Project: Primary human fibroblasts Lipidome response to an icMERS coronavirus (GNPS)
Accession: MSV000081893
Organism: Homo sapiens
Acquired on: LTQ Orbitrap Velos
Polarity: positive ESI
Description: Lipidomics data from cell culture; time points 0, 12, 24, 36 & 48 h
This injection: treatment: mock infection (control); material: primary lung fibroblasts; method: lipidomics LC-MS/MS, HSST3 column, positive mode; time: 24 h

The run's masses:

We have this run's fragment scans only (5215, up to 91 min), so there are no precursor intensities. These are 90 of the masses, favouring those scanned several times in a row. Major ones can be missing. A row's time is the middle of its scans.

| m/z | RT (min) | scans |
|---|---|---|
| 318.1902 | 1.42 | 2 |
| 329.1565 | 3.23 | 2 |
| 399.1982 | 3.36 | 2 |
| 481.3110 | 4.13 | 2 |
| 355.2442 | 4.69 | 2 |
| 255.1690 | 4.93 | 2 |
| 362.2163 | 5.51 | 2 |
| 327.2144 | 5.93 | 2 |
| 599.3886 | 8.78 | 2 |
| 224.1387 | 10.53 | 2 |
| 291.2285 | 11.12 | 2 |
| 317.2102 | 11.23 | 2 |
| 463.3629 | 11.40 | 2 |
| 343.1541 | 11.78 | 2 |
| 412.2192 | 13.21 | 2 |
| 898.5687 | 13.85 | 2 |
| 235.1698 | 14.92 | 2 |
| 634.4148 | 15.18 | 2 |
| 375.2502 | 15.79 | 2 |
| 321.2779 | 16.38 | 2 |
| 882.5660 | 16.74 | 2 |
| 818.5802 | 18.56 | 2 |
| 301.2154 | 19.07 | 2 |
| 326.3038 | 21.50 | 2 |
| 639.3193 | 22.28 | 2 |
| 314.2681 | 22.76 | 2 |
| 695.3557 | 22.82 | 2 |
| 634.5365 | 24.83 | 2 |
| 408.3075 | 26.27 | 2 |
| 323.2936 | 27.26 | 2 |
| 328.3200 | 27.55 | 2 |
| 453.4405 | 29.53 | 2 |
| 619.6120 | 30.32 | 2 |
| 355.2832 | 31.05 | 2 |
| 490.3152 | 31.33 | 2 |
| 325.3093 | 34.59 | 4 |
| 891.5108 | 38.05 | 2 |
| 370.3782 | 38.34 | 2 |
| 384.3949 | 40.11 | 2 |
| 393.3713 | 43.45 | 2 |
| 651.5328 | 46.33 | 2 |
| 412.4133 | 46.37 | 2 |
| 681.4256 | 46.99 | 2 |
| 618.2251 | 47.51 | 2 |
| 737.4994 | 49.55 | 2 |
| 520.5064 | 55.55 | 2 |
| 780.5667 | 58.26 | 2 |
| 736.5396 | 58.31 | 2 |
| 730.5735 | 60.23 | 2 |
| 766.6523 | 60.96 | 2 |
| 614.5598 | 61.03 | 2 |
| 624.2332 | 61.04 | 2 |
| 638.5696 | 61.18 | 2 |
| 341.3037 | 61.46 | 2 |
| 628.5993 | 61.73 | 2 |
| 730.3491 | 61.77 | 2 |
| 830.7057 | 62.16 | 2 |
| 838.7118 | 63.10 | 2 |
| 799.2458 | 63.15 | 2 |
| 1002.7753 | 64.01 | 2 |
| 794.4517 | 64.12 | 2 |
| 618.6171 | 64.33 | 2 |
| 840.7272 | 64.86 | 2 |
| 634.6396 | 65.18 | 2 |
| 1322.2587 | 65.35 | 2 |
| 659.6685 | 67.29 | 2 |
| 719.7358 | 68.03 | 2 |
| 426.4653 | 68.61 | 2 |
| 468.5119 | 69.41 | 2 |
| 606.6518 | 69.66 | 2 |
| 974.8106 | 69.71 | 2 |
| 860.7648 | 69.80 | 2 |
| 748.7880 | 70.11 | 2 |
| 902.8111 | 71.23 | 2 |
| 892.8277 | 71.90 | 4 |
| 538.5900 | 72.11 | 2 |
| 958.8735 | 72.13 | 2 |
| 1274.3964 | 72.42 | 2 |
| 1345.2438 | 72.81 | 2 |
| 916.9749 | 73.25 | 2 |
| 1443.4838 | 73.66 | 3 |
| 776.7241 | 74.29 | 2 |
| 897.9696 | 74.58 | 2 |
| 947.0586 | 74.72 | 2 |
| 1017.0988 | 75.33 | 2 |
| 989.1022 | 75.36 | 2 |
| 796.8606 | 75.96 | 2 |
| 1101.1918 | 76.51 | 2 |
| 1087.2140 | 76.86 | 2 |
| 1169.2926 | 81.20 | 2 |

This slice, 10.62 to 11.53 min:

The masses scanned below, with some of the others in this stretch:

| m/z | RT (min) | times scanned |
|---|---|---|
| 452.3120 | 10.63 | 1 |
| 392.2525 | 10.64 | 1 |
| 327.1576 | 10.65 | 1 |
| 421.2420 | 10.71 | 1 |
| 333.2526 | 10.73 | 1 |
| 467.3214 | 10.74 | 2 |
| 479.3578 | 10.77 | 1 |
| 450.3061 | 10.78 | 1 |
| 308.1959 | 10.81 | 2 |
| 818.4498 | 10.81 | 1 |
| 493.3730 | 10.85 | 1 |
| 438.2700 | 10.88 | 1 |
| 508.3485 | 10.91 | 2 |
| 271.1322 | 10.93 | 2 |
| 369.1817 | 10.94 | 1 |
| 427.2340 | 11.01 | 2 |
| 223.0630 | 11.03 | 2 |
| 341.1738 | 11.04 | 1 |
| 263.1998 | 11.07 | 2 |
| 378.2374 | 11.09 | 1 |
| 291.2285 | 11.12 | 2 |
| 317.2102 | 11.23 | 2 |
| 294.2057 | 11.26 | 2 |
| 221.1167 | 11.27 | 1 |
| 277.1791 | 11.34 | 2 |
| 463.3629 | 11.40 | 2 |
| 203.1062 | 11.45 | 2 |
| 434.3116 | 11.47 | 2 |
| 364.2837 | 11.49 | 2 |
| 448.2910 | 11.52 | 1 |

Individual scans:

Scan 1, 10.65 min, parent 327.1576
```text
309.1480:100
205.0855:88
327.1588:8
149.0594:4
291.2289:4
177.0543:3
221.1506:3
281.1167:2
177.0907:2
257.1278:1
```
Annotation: Ion formula C20H23O4+; adduct and structure open. Estimated probability 1.00. Class: Organooxygen compounds.
Peak formulas, by exact mass: m/z 149.0594 C9H9O2+ (loss of C11H14O2) | m/z 205.0855 C12H13O3+ (loss of C8H10O) | m/z 309.1480 C20H21O3+ (loss of H2O) | m/z 327.1588 C20H23O4+ (precursor)

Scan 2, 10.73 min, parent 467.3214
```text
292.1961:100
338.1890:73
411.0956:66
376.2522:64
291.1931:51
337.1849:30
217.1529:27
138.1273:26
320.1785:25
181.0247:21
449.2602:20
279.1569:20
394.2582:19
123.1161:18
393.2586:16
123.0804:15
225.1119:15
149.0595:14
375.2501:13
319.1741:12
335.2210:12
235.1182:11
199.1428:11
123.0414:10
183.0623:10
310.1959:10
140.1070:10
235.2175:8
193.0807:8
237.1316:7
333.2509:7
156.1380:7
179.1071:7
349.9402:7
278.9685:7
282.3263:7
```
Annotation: Fragments with one fitting formula: 156.1380 C9H18NO+, 140.1070 C8H14NO+, 138.1273 C9H16N+, 123.1161 C9H15+, 123.0804 C8H11O+.

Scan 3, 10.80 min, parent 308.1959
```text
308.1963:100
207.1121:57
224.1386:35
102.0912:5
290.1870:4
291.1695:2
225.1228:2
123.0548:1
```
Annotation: Ion formula C16H26N3O3+; adduct and structure open. Estimated probability 1.00.
Peak formulas, by exact mass: m/z 102.0912 C5H12NO+ | m/z 207.1121 C11H15N2O2+ (loss of C5H11NO) | m/z 224.1386 C11H18N3O2+ (loss of C5H8O) | m/z 290.1870 C16H24N3O2+ (loss of H2O) | m/z 291.1695 C16H23N2O3+ (loss of NH3) | m/z 308.1963 C16H26N3O3+ (precursor)

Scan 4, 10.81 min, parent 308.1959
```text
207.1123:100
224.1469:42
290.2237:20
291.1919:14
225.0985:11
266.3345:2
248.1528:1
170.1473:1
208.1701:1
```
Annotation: Ion formula C16H26N3O3+; adduct and structure open. Estimated probability 0.95.
Peak formulas, by exact mass: m/z 207.1123 C11H15N2O2+ (loss of C5H11NO) | m/z 291.1919 C16H25N3O2+•

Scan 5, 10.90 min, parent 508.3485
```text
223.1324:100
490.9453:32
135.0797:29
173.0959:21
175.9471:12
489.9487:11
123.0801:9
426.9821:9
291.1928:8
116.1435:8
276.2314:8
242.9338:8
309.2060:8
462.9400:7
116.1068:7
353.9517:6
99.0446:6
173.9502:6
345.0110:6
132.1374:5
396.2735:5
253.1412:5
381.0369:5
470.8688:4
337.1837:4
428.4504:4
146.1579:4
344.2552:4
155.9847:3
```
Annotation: Fragments with one fitting formula: 132.1374 C7H18NO+, 123.0801 C8H11O+, 116.1435 C7H18N+, 116.1068 C6H14NO+, 99.0446 C5H7O2+.

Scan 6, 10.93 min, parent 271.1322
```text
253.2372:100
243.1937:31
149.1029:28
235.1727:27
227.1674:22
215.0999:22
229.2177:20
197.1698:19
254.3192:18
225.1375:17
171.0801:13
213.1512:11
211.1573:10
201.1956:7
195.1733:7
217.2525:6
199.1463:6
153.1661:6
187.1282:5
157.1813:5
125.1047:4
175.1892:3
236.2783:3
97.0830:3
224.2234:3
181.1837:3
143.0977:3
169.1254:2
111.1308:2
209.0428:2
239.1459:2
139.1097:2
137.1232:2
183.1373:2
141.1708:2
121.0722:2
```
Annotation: Ion formula C17H19O3+; adduct and structure open. A better scan would help confirm this. Much of the strong signal is not assigned to this ion.

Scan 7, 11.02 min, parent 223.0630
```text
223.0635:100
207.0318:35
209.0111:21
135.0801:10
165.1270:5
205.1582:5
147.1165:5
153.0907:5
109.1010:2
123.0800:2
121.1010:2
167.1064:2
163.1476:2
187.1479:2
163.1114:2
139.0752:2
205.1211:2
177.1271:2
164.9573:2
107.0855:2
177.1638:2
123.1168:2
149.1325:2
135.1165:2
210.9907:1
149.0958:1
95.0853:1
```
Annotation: Fragments with one fitting formula: 135.0801 C9H11O+, 107.0855 C8H11+.

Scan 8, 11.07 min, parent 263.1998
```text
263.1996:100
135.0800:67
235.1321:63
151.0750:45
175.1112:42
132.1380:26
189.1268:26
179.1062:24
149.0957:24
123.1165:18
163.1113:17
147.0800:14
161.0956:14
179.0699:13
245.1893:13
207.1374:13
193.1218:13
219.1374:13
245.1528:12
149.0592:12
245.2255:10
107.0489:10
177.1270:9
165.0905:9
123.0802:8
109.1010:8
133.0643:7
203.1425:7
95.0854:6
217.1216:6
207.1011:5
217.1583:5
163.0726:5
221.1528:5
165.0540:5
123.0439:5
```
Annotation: Best ion formula, uncertain: C17H27O2+. Estimated probability 0.89.
Peak formulas, by exact mass: m/z 95.0854 C7H11+ (loss of C10H16O2) | m/z 107.0489 C7H7O+ (loss of C10H20O) | m/z 109.1010 C8H13+ (loss of C9H14O2) | m/z 123.0439 C7H7O2+ (loss of C10H20) | m/z 123.0802 C8H11O+ (loss of C9H16O) | m/z 123.1165 C9H15+ (loss of C8H12O2) | m/z 133.0643 C9H9O+ (loss of C8H18O) | m/z 135.0800 C9H11O+ (loss of C8H16O) | m/z 147.0800 C10H11O+ (loss of C7H16O) | m/z 149.0592 C9H9O2+ (loss of C8H18) | m/z 149.0957 C10H13O+ (loss of C7H14O) | m/z 151.0750 C9H11O2+ (loss of C8H16) | m/z 161.0956 C11H13O+ (loss of C6H14O) | m/z 163.1113 C11H15O+ (loss of C6H12O) | m/z 165.0905 C10H13O2+ (loss of C7H14) | m/z 175.1112 C12H15O+ (loss of C5H12O) | m/z 177.1270 C12H17O+ (loss of C5H10O) | m/z 179.1062 C11H15O2+ (loss of C6H12) | m/z 189.1268 C13H17O+ (loss of C4H10O) | m/z 193.1218 C12H17O2+ (loss of C5H10) | m/z 203.1425 C14H19O+ (loss of C3H8O) | m/z 207.1374 C13H19O2+ (loss of C4H8) | m/z 217.1583 C15H21O+ (loss of C2H6O) | m/z 219.1374 C14H19O2+ (loss of C3H8) | m/z 221.1528 C14H21O2+ (loss of C3H6) | m/z 245.1893 C17H25O+ (loss of H2O) | m/z 263.1996 C17H27O2+ (precursor)

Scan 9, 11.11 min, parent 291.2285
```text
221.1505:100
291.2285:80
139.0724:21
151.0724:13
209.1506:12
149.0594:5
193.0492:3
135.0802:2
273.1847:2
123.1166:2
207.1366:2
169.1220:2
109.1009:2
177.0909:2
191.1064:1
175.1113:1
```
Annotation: Candidate ion formulas, none certain: C17H32NaO2+ 0.11.

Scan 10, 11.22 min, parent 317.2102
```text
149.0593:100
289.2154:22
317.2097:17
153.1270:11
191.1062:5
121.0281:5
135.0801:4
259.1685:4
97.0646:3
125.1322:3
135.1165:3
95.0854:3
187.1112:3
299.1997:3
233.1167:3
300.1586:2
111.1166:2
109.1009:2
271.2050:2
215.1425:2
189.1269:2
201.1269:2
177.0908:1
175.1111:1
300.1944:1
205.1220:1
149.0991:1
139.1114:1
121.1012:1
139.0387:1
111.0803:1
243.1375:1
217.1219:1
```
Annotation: Ion formula C20H29O3+; adduct and structure open. Estimated probability 0.99.
Peak formulas, by exact mass: m/z 121.0281 C7H5O2+ (loss of C13H24O) | m/z 149.0593 C9H9O2+ (loss of C11H20O) | m/z 153.1270 C10H17O+ (loss of C10H12O2) | m/z 191.1062 C12H15O2+ (loss of C8H14O) | m/z 289.2154 C19H29O2+ (loss of CO) | m/z 317.2097 C20H29O3+ (precursor)

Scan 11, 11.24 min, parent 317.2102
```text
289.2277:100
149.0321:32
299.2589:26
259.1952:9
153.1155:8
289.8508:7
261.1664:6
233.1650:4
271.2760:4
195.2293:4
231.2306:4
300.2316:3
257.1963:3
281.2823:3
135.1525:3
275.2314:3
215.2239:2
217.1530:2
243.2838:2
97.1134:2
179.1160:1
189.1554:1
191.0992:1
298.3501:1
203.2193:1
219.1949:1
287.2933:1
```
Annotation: Ion formula C20H29O3+; adduct and structure open. A better scan would help confirm this. Much of the strong signal is not assigned to this ion.

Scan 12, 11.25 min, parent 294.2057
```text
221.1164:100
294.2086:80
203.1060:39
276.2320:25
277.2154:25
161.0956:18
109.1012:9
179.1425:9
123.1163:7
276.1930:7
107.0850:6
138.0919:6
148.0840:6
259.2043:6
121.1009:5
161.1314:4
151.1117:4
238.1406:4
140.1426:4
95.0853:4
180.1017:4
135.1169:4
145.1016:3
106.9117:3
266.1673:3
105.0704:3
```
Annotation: Candidate ion formulas, none certain: C17H28NO3+ 0.76. Assuming C17H28NO3+: assigned ions: 221.1164 C13H17O3+, 179.1425 C12H19O+, 161.1314 C12H17+, 161.0956 C11H13O+, 151.1117 C10H15O+, 140.1426 C9H18N+, 138.0919 C8H12NO+, 123.1163 C9H15+, 121.1009 C9H13+, 109.1012 C8H13+, 107.0850 C8H11+, 95.0853 C7H11+.

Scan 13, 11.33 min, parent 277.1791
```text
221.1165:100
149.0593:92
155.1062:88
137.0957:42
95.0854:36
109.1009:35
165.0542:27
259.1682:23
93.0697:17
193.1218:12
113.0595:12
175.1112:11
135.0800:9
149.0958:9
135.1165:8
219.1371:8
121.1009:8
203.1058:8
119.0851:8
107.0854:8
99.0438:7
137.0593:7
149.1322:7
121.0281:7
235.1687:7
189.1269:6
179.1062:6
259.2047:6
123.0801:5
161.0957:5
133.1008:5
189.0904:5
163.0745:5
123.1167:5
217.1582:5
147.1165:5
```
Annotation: Ion formula C17H25O3+; adduct and structure open. Estimated probability 0.97.
Peak formulas, by exact mass: m/z 93.0697 C7H9+ (loss of C10H16O3) | m/z 95.0854 C7H11+ (loss of C10H14O3) | m/z 99.0438 C5H7O2+ (loss of C12H18O) | m/z 107.0854 C8H11+ (loss of C9H14O3) | m/z 109.1009 C8H13+ (loss of C9H12O3) | m/z 113.0595 C6H9O2+ (loss of C11H16O) | m/z 119.0851 C9H11+ (loss of C8H14O3) | m/z 121.0281 C7H5O2+ (loss of C10H20O) | m/z 121.1009 C9H13+ (loss of C8H12O3) | m/z 123.0801 C8H11O+ (loss of C9H14O2) | m/z 123.1167 C9H15+ (loss of C8H10O3) | m/z 133.1008 C10H13+ (loss of C7H12O3) | m/z 135.0800 C9H11O+ (loss of C8H14O2) | m/z 135.1165 C10H15+ (loss of C7H10O3) | m/z 137.0593 C8H9O2+ (loss of C9H16O) | m/z 137.0957 C9H13O+ (loss of C8H12O2) | m/z 147.1165 C11H15+ (loss of C6H10O3) | m/z 149.0593 C9H9O2+ (loss of C8H16O) | m/z 149.0958 C10H13O+ (loss of C7H12O2) | m/z 149.1322 C11H17+ (loss of C6H8O3) | m/z 155.1062 C9H15O2+ (loss of C8H10O) | m/z 161.0957 C11H13O+ (loss of C6H12O2) | m/z 163.0745 C10H11O2+ (loss of C7H14O) | m/z 165.0542 C9H9O3+ (loss of C8H16) | m/z 175.1112 C12H15O+ (loss of C5H10O2) | m/z 179.1062 C11H15O2+ (loss of C6H10O) | m/z 189.0904 C12H13O2+ (loss of C5H12O) | m/z 189.1269 C13H17O+ (loss of C4H8O2) | m/z 193.1218 C12H17O2+ (loss of C5H8O) | m/z 203.1058 C13H15O2+ (loss of C4H10O) | m/z 217.1582 C15H21O+ (loss of C2H4O2) | m/z 219.1371 C14H19O2+ (loss of C3H6O) | m/z 221.1165 C13H17O3+ (loss of C4H8) | m/z 235.1687 C15H23O2+ (loss of C2H2O) | m/z 259.1682 C17H23O2+ (loss of H2O)

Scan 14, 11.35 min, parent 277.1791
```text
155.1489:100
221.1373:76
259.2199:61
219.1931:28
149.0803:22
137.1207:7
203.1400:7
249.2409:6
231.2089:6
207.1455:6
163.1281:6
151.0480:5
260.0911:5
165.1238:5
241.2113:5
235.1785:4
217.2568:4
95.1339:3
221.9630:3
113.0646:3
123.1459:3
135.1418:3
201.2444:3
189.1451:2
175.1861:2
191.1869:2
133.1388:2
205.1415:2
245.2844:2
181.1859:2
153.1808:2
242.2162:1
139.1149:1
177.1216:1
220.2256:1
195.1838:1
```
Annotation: Best ion formula, uncertain: C17H25O3+. A better scan would help confirm this. Much of the strong signal is not assigned to this ion.

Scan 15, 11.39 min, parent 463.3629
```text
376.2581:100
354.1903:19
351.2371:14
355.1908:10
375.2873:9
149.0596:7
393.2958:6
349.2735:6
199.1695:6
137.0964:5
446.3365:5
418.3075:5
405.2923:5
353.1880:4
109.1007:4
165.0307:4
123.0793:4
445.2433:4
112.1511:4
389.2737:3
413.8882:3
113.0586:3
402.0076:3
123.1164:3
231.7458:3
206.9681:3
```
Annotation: C26H47N4O3+ fits the precursor's mass; [M+H]+ of C26H46N4O3. Structure not assigned.
Peak formulas, by exact mass: m/z 109.1007 C8H13+ | m/z 137.0964 C9H13O+ | m/z 149.0596 C9H9O2+ | m/z 199.1695 C12H23O2+ | m/z 349.2735 C22H37O3+ (loss of C4H10N4) | m/z 351.2371 C18H31N4O3+ (loss of C8H16) | m/z 375.2873 C24H39O3+ (loss of C2H8N4) | m/z 376.2581 C21H34N3O3+ (loss of C5H13N) | m/z 418.3075 C24H40N3O3+ (loss of C2H7N) | m/z 446.3365 C26H44N3O3+ (loss of NH3)

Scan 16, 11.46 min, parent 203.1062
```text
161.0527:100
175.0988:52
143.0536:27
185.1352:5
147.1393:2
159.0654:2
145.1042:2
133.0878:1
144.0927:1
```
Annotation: Ion formula C13H15O2+; adduct and structure open. A better scan would help confirm this. Much of the strong signal is not assigned to this ion.

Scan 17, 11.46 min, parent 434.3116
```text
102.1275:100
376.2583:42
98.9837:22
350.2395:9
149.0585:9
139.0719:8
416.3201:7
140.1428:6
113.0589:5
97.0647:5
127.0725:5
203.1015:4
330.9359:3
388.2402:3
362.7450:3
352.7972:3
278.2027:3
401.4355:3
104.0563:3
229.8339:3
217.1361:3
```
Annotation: Fragments with one fitting formula: 140.1428 C9H18N+, 102.1275 C6H16N+.

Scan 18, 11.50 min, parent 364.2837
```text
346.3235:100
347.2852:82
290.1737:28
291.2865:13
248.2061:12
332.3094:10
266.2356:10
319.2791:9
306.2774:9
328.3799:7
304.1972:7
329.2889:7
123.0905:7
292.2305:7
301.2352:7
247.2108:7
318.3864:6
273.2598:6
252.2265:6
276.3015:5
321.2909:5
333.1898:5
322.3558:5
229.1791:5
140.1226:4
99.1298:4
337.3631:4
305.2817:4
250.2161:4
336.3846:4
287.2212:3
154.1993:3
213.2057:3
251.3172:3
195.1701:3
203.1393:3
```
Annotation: Best ion formula, uncertain: C22H38NO3+. Much of the strong signal is not assigned to this ion.

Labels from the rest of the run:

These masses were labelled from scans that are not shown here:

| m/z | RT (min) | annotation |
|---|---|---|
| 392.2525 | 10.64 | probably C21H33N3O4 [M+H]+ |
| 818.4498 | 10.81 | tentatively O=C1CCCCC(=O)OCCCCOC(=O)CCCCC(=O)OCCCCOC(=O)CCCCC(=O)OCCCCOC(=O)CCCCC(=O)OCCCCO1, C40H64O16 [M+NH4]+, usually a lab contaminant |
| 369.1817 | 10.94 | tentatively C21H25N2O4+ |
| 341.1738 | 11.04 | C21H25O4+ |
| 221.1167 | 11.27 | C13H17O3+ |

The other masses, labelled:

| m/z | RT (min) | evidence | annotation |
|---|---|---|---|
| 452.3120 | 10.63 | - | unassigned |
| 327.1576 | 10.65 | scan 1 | C20H23O4+ |
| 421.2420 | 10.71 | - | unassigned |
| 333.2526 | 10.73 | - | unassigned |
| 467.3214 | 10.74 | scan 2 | unassigned |
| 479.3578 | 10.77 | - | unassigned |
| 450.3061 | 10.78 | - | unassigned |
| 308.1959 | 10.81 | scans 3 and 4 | C16H26N3O3+ |
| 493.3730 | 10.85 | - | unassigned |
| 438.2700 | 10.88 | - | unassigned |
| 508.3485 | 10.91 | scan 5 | unassigned |
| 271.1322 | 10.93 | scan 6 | probably C17H19O3+ (the spectrum may be mixed) |
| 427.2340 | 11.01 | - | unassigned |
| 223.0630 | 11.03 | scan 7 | unassigned |
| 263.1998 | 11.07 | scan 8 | tentatively C17H27O2+ |
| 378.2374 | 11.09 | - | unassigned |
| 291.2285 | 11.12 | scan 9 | unassigned |
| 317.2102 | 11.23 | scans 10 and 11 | C20H29O3+ |
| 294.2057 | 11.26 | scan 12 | unassigned |
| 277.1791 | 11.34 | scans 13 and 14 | C17H25O3+ |
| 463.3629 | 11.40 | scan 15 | probably C26H46N4O3 [M+H]+ |
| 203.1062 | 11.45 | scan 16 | probably C13H15O2+ (the spectrum may be mixed) |
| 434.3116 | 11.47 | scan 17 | unassigned |
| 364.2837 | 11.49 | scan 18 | tentatively C22H38NO3+ (the spectrum may be mixed) |
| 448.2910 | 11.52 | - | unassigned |